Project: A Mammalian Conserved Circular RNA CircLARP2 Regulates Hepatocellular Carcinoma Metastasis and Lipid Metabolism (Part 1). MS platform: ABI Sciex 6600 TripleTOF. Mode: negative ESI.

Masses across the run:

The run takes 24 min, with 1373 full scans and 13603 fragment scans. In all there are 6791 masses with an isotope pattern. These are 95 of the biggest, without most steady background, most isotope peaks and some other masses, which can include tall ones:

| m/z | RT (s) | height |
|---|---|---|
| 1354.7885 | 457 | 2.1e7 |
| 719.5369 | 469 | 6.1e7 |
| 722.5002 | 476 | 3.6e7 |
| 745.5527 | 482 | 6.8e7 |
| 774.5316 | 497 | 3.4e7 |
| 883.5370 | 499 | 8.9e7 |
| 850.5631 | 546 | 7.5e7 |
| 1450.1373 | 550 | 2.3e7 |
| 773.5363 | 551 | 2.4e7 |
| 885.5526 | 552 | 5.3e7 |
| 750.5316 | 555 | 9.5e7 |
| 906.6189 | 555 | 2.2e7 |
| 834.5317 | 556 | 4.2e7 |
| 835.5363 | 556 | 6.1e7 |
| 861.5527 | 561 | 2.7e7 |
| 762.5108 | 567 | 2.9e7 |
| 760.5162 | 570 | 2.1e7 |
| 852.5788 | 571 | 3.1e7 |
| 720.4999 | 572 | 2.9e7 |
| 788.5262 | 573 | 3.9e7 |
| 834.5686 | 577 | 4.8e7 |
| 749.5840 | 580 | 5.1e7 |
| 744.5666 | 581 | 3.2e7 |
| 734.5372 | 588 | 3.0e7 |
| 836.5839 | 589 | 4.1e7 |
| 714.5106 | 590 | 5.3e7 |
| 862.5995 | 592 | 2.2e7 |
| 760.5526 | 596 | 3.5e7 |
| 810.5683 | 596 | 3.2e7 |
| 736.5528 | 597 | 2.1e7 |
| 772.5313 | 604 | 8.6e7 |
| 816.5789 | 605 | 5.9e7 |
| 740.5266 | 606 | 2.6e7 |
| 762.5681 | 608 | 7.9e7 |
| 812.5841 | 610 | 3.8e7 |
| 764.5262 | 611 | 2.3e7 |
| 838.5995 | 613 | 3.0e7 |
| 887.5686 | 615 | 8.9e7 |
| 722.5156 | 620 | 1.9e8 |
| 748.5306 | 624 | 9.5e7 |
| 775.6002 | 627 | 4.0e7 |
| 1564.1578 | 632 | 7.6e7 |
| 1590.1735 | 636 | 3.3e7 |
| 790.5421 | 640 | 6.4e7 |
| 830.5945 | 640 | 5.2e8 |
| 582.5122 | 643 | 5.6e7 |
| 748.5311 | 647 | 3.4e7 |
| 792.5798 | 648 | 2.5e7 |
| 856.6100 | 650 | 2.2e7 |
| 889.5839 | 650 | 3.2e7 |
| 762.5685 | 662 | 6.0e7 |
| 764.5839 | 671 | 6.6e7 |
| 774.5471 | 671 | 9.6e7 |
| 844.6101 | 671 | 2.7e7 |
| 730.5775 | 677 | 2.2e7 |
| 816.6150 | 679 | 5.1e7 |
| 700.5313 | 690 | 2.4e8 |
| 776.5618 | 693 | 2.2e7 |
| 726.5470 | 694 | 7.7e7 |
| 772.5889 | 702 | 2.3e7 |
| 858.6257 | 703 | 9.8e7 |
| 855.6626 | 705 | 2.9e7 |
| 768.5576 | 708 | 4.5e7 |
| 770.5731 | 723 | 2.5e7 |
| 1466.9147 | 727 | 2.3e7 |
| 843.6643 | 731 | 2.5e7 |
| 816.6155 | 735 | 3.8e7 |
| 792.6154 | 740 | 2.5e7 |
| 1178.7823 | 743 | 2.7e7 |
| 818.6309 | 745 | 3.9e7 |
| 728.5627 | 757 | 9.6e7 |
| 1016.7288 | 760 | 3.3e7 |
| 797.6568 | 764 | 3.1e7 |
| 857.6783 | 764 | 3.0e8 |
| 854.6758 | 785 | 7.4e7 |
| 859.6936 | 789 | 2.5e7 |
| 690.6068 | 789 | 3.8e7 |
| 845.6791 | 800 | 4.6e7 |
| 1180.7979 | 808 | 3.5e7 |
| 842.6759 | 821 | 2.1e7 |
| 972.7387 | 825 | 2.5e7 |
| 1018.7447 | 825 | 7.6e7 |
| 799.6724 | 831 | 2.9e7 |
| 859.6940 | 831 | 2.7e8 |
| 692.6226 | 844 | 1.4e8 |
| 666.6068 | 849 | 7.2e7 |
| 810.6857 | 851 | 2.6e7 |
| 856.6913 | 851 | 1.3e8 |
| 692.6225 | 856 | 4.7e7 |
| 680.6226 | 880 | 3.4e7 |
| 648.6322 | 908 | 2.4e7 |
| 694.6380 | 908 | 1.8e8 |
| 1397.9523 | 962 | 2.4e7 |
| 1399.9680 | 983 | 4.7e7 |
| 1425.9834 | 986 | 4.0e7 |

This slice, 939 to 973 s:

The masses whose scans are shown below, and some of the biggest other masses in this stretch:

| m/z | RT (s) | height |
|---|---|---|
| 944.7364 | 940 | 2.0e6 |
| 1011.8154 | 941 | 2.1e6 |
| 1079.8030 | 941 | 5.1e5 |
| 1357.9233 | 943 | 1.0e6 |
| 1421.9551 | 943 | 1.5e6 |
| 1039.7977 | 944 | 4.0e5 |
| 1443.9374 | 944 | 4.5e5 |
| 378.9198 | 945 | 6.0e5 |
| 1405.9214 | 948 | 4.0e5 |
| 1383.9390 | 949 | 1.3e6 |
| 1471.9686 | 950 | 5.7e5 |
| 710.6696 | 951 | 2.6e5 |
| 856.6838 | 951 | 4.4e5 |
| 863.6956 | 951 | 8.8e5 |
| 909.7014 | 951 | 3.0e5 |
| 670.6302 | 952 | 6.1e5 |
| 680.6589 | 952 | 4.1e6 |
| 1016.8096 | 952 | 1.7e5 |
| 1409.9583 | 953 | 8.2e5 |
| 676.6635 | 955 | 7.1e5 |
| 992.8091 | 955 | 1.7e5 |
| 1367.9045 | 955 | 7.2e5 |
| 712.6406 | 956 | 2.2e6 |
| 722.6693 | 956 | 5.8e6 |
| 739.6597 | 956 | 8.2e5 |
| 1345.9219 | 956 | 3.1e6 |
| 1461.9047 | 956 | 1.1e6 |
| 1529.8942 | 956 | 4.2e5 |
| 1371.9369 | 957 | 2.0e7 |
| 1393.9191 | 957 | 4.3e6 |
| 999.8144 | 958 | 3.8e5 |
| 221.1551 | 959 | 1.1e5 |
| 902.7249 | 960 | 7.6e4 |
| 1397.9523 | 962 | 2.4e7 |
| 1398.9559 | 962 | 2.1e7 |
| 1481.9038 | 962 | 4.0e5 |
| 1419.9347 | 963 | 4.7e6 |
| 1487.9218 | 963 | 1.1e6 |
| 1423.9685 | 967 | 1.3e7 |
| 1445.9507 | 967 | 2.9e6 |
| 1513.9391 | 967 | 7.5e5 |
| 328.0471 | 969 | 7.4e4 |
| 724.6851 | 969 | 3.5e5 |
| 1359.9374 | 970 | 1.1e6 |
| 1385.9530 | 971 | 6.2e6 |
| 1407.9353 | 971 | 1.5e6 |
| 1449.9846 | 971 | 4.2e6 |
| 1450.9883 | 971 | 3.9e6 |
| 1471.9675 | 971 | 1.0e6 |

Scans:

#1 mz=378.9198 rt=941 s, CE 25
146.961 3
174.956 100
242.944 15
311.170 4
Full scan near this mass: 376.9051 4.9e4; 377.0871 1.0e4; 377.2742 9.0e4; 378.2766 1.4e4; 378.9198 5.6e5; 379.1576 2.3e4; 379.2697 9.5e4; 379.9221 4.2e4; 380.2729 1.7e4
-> Likely inorganic or metal-containing ion. (p = 0.80)

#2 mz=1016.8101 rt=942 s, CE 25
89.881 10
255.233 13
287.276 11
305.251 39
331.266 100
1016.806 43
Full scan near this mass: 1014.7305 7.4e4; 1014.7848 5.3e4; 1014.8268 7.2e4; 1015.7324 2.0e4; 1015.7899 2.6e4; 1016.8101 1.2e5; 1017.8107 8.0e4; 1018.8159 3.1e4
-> Best ion formula, uncertain: C61H111NO8P-. (p = 0.54).
Peak assignments:
- 255.233: C16H31O2-
- 287.276: C21H35-
- 331.266: C22H35O2-
- 1016.806: C61H111NO8P- precursor
Candidates for C61H112NO8P [M-H]-, with the chance of each:
- CCCCCC=CCC=CCC=CCC=CCCCCCC(=O)OC(COC=CCCCCCCCCCCCCCCCC)COP(=O)(O)OCCNC(=O)CCCCCCCCCCCCCCC 0.07
- CCCCCC=CCC=CCC=CCC=CCCCCCC(=O)OC(COC=CCCCCCCCCCCCCCC)COP(=O)(O)OCCNC(=O)CCCCCCCCCCCCCCCCC 0.06
- CCCCCC=CCC=CCC=CCC=CCCCCCC(=O)OC(COC=CCCCCCCCCCCCCCCCCCCCC)COP(=O)(O)OCCNC(=O)CCCCCCCCCCC 0.06
- CCCCCC=CCC=CCC=CCC=CCCCCCC(=O)OC(COC=CCCCCCCCCCCCCCCCCCC)COP(=O)(O)OCCNC(=O)CCCCCCCCCCCCC 0.05
- CCCCCC=CCC=CCC=CCC=CCCCCCC(=O)OC(COC=CCCCCCCCCCCCCCCCCCCCCCC)COP(=O)(O)OCCNC(=O)CCCCCCCCC 0.04
- none of these 0.72

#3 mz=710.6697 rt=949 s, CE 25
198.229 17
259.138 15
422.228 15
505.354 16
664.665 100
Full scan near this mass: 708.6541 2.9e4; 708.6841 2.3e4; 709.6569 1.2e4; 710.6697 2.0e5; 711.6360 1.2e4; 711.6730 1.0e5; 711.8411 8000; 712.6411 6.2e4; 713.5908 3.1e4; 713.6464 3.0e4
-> The ion is C44H88NO5-. (p = 0.96).
Peak assignments:
- 664.665: C43H86NO3- (loss of CH2O2)

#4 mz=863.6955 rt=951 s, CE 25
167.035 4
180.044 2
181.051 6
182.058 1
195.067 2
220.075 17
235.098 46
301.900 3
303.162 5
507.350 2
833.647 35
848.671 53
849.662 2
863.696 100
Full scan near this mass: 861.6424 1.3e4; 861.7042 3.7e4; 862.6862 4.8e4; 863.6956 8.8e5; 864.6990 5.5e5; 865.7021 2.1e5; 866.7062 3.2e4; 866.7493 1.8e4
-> [M-H]- of C59H92O4; best candidate, uncertain: Ubiquinol, COc1c(O)c(C)c(CC=C(C)CCC=C(C)CCC=C(C)CCC=C(C)CCC=C(C)CCC=C(C)CCC=C(C)CCC=C(C)CCC=C(C)CCC=C(C)C)c(O)c1OC. (p = 0.58). Class: Prenol lipids.
Peak assignments:
- 167.035: C8H7O4-
- 181.051: C9H9O4-
- 220.075: C12H12O4-•
- 235.098: C13H15O4-
- 833.647: C57H85O4- (loss of C2H6)
- 848.671: C58H88O4-•
- 863.696: C59H91O4- precursor
Candidates for C59H92O4 [M-H]-, with the chance of each:
- Ubiquinol, COc1c(O)c(C)c(CC=C(C)CCC=C(C)CCC=C(C)CCC=C(C)CCC=C(C)CCC=C(C)CCC=C(C)CCC=C(C)CCC=C(C)CCC=C(C)C)c(O)c1OC 0.58
- COc1c(O)c(C)c2c(c1OC)OC(C)(CCC=C(C)CCC=C(C)CCC=C(C)CCC=C(C)CCC=C(C)CCC=C(C)CCC=C(C)CCC=C(C)CCC=C(C)C)CC2 0.12
- none of these 0.30

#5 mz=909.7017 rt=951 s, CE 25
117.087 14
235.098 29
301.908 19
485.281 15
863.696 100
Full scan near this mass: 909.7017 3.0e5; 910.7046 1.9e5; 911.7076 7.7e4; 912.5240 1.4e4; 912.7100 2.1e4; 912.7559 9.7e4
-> Appears at about the same time as scan 4, and the two masses fit one molecule, C59H92O4, as [M-H]- there and [M+HCOO]- here. That would make the ion C60H93O6-.
Peak assignments:
- 235.098: C13H15O4-
- 863.696: C59H91O4- (loss of CH2O2)

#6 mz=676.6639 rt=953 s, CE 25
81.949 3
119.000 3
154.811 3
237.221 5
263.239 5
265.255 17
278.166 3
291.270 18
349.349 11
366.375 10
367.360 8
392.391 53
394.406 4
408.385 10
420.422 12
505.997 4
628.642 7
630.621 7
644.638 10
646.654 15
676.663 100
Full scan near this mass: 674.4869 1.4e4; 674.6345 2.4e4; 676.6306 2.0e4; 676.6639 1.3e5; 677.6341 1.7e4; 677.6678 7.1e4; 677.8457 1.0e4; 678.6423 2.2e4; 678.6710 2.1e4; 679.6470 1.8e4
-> The ion is C44H86NO3-. (p = 1.00).
Peak assignments:
- 263.239: C18H31O-
- 265.255: C18H33O-
- 291.270: C20H35O-
- 349.349: C24H45O-
- 366.375: C24H48NO-
- 367.360: C24H47O2-
- 392.391: C26H50NO-
- 394.406: C26H52NO-
- 408.385: C26H50NO2-
- 420.422: C28H54NO-
- 628.642: C43H82NO- (loss of CH4O2)
- 630.621: C42H80NO2- (loss of C2H6O)
- 644.638: C43H82NO2- (loss of CH4O)
- 646.654: C43H84NO2- (loss of CH2O)
- 676.663: C44H86NO3- precursor

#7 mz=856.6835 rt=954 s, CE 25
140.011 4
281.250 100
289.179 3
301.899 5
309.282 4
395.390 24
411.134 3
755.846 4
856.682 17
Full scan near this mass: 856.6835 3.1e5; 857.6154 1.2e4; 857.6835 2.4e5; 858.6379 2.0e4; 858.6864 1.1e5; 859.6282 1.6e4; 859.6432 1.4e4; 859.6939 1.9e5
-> PE 18:1_26:0, C49H96NO8P, [M-H]-; phosphatidylethanolamine by its class-specific fragments.
Peak assignments:
- 140.011: C2H7NO4P-
- 281.250: C18H33O2-
- 395.390: C26H51O2-
- 856.682: C49H95NO8P- precursor

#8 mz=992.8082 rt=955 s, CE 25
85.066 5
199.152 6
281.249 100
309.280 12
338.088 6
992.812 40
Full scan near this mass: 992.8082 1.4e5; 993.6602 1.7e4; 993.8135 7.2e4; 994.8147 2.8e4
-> [M-H]- of C59H112NO8P; a weak lead is CCCCCCCCC=CCCCCCCCC(=O)NCCOP(=O)(O)OCC(COC=CCCCCCCCCCCCCCCCC)OC(=O)CCCCC=CCCCCCCCCCCC or something close to it. (p = 0.51).
Peak assignments:
- 85.066: C5H9O-
- 281.249: C18H33O2-
- 992.812: C59H111NO8P- precursor

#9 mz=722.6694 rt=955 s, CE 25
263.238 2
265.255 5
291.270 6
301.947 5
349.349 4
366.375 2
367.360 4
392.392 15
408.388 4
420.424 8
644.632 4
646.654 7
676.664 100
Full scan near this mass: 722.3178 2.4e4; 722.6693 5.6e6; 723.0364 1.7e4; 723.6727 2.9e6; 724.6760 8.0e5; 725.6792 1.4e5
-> Appears at about the same time as scan 6, and together they fit one molecule, C44H87NO3, as [M-H]- there and [M+HCOO]- here. The ion is then C45H88NO5-.
Peak assignments:
- 265.255: C18H33O-
- 291.270: C20H35O-
- 392.392: C26H50NO-
- 646.654: C43H84NO2- (loss of C2H4O3)
- 676.664: C44H86NO3- (loss of CH2O2)

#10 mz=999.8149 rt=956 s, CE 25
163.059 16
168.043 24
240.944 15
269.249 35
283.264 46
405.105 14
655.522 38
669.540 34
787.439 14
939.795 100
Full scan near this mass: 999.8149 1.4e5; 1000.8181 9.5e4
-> Ion C57H112N2O9P-, likely [M+HCOO]- of C56H111N2O7P; structure open. (p = 0.79).
Peak assignments:
- 168.043: C4H11NO4P-
- 269.249: C17H33O2-
- 283.264: C18H35O2-
- 655.522: C37H72N2O5P-
- 939.795: C55H108N2O7P- (loss of C2H4O2)
Candidates for C56H112N2O7P [M+HCOO]-, with the chance of each:
- CCCCCCCCCCCCCC=CC(OC(=O)CCCCCCCCCCCCCCCC)C(COP(=O)(O)OCC[N+](C)(C)C)NC(=O)CCCCCCCCCCCCCCC 0.07
- CCCCCCCCCCCCC=CC(OC(=O)CCCCCCCCCCCCCCCCC)C(COP(=O)(O)OCC[N+](C)(C)C)NC(=O)CCCCCCCCCCCCCCC 0.06
- CCCCCCCCCCCCC=CC(OC(=O)CCCCCCCCCCCCCCCC)C(COP(=O)(O)OCC[N+](C)(C)C)NC(=O)CCCCCCCCCCCCCCCC 0.04
- none of these 0.83

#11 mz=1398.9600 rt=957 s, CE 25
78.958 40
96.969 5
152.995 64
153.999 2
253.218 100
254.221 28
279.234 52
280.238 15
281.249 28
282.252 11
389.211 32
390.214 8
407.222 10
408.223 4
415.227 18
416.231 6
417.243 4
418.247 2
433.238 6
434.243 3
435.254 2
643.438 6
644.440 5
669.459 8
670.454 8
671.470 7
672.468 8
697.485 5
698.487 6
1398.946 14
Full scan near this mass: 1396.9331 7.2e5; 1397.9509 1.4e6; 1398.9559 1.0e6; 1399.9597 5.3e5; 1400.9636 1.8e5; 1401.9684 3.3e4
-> A weak lead: CL 68:5, C77H140O17P2, [M-H]-. What was isolated is the M+1 isotope of that ion. (p = 0.50)

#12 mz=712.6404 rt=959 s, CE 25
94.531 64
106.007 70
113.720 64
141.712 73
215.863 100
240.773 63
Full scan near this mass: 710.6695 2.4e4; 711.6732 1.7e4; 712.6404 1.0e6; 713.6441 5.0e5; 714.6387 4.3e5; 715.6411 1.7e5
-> Elutes with scan 6, and the two masses fit one molecule, C44H87NO3, as [M-H]- there and [M+Cl]- here. So this ion is probably C44H87ClNO3-.

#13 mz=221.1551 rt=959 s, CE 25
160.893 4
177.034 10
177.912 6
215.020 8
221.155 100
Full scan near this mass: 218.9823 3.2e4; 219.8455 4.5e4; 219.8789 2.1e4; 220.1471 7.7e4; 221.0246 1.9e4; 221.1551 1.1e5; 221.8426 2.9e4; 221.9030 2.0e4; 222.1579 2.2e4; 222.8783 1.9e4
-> The ion is C14H21O2-. Possibly formed in the source.

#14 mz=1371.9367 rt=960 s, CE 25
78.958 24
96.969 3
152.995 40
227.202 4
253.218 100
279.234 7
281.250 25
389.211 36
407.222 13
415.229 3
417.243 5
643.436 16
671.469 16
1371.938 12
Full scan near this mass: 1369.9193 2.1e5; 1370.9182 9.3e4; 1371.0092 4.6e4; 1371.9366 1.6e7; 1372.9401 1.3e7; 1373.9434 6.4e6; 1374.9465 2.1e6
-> Best ion formula, uncertain: C75H137O17P2-. (p = 0.61).
Peak assignments:
- 152.995: C3H6O5P-
- 253.218: C16H29O2-
- 279.234: C18H31O2-
- 281.250: C18H33O2-
- 389.211: C19H34O6P-
- 407.222: C19H36O7P-
- 417.243: C21H38O6P-
- 1371.938: C75H137O17P2- precursor

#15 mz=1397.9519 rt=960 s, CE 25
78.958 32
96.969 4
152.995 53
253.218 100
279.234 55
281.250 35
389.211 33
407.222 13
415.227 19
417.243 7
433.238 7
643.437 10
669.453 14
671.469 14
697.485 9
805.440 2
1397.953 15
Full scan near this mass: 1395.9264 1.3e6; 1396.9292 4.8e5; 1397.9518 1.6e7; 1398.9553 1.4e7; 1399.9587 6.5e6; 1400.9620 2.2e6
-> A weak lead: CL 68:5, C77H140O17P2, [M-H]-. This scan alone may not settle the call. (p = 0.50).
Peak assignments:
- 152.995: C3H6O5P-
- 253.218: C16H29O2-
- 279.234: C18H31O2-
- 281.250: C18H33O2-
- 389.211: C19H34O6P-
- 407.222: C19H36O7P-
- 415.227: C21H36O6P-
- 417.243: C21H38O6P-
- 433.238: C21H38O7P-
- 1397.953: C77H139O17P2- precursor

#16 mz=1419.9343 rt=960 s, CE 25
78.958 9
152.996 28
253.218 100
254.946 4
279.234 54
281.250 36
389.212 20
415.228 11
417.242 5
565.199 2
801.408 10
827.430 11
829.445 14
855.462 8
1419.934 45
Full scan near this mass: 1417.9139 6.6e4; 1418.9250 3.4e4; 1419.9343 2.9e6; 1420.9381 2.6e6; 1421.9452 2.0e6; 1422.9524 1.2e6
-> Appears at about the same time as scan 15, and the two masses fit one molecule, C77H140O17P2, as [M-H]- there and [M+Na-2H]- here. A weak lead: CL 68:5, C77H140O17P2, [M+Na-2H]-. Another ion of the same compound would help confirm this. (p = 0.50).
Peak assignments:
- 253.218: C16H29O2-
- 279.234: C18H31O2-
- 281.250: C18H33O2-
- 1419.934: C77H138NaO17P2- precursor

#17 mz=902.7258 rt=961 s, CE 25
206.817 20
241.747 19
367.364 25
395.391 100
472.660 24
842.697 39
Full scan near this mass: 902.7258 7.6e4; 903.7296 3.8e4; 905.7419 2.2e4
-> Best ion formula, uncertain: C51H101NO9P-. This scan alone may not settle the call.

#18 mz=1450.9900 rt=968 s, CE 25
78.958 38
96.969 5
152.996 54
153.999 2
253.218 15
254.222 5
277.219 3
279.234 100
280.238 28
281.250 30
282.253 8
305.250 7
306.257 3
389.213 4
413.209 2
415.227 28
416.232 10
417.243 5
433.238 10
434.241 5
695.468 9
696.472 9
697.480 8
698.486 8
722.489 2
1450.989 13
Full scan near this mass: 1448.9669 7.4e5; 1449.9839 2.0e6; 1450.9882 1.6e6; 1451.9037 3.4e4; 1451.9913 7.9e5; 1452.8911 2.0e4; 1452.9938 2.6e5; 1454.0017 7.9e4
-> Best ion formula, uncertain: C81H143O17P2-. What was isolated is the M+1 isotope of that ion. (p = 0.70)

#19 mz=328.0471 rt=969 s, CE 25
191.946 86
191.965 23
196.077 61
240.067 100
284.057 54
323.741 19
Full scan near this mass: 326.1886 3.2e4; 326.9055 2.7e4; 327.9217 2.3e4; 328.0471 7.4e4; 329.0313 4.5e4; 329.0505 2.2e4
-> Ion C16H10NO7-, likely [M-H]- of C16H11NO7; structure open. (p = 0.96).
Peak assignments:
- 196.077: C13H10NO- (loss of C3O6)
- 240.067: C14H10NO3- (loss of C2O4)
- 284.057: C15H10NO5- (loss of CO2)
Candidates for C16H11NO7 [M-H]-, with the chance of each:
- 5-[(4-carboxybenzoyl)amino]benzene-1,3-dicarboxylic acid, O=C(O)c1ccc(C(=O)Nc2cc(C(=O)O)cc(C(=O)O)c2)cc1 0.23
- 5-[(2-carboxybenzoyl)amino]benzene-1,3-dicarboxylic acid, O=C(O)c1cc(NC(=O)c2ccccc2C(=O)O)cc(C(=O)O)c1 0.07
- none of these 0.70

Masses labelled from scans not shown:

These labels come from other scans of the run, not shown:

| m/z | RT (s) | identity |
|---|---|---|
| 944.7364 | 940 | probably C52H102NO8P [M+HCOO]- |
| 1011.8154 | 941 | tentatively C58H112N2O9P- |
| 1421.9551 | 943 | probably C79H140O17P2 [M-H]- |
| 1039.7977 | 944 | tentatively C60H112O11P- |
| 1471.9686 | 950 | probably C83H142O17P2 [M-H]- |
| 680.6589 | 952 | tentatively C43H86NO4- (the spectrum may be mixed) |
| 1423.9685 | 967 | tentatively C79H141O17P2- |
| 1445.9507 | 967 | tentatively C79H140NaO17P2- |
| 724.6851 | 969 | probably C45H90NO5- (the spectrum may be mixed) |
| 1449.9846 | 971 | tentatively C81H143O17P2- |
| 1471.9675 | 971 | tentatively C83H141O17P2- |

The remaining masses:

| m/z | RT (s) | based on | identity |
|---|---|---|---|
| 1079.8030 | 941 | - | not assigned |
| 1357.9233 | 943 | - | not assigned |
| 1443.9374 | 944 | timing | probably [M+Na-2H]- of the molecule that gives 1421.9551 (C79H140O17P2) |
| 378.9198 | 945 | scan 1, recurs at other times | probably an inorganic or metal-containing ion (perhaps background, or a peak's tail) |
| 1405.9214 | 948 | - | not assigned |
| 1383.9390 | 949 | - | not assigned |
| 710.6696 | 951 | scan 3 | C44H88NO5- |
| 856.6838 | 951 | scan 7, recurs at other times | PE 18:1_26:0, C49H96NO8P [M-H]- (perhaps background, or a peak's tail) |
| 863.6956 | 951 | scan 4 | tentatively Ubiquinol, C59H92O4 [M-H]- |
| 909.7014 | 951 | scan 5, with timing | probably [M+HCOO]- of the molecule that gives 863.6956 (tentatively Ubiquinol) |
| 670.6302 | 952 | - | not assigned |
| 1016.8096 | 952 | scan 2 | tentatively C61H111NO8P- |
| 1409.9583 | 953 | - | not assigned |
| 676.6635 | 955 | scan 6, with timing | probably [M-H]- of the molecule that gives 722.6693 (C44H87NO3) |
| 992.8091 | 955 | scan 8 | tentatively CCCCCCCCC=CCCCCCCCC(=O)NCCOP(=O)(O)OCC(COC=CCCCCCCCCCCCCCCCC)OC(=O)CCCCC=CCCCCCCCCCCC or an isomer, C59H112NO8P [M-H]- |
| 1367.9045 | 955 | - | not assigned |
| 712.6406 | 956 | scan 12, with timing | probably [M+Cl]- of the molecule that gives 722.6693 (C44H87NO3) |
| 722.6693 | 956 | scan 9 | C45H88NO5-, which with 676.6635, 712.6406 and 739.6597 fits [M+HCOO]- of C44H87NO3 |
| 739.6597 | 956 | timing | probably [M+NO3]- of the molecule that gives 722.6693 (C44H87NO3) |
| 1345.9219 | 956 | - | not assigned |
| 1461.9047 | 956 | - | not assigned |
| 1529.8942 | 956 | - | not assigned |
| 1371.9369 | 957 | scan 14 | tentatively C75H137O17P2- |
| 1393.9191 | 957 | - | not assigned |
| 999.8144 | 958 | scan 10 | probably C56H111N2O7P [M+HCOO]- |
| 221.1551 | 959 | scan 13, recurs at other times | probably C14H21O2- (perhaps background, or a peak's tail) |
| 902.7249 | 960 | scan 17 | tentatively C51H101NO9P- |
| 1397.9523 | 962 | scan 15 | tentatively CL 68:5, C77H140O17P2 [M-H]- |
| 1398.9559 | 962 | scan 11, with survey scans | probably an isotope peak of 1397.9523 |
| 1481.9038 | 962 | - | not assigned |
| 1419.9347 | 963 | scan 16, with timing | probably [M+Na-2H]- of the molecule that gives 1397.9523 (tentatively CL 68:5) |
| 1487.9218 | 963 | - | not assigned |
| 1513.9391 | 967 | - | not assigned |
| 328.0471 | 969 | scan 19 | probably C16H11NO7 [M-H]- |
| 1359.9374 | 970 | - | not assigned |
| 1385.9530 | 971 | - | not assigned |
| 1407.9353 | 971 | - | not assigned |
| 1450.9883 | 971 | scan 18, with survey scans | probably an isotope peak of 1449.9846 |

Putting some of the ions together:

- At 943 s, 2 masses probably come from one molecule, C79H140O17P2: 1421.9551 [M-H]- and 1443.9374 [M+Na-2H]-.
- At 951 s, 2 masses probably come from one molecule, tentatively Ubiquinol (C59H92O4): 863.6956 [M-H]- and 909.7014 [M+HCOO]-.
- At 956 s, 4 masses probably come from one molecule, C44H87NO3: 722.6693 [M+HCOO]-, 676.6635 [M-H]-, 712.6406 [M+Cl]- and 739.6597 [M+NO3]-.
- At 962 s, 2 masses probably come from one molecule, tentatively CL 68:5 (C77H140O17P2): 1397.9523 [M-H]- and 1419.9347 [M+Na-2H]-.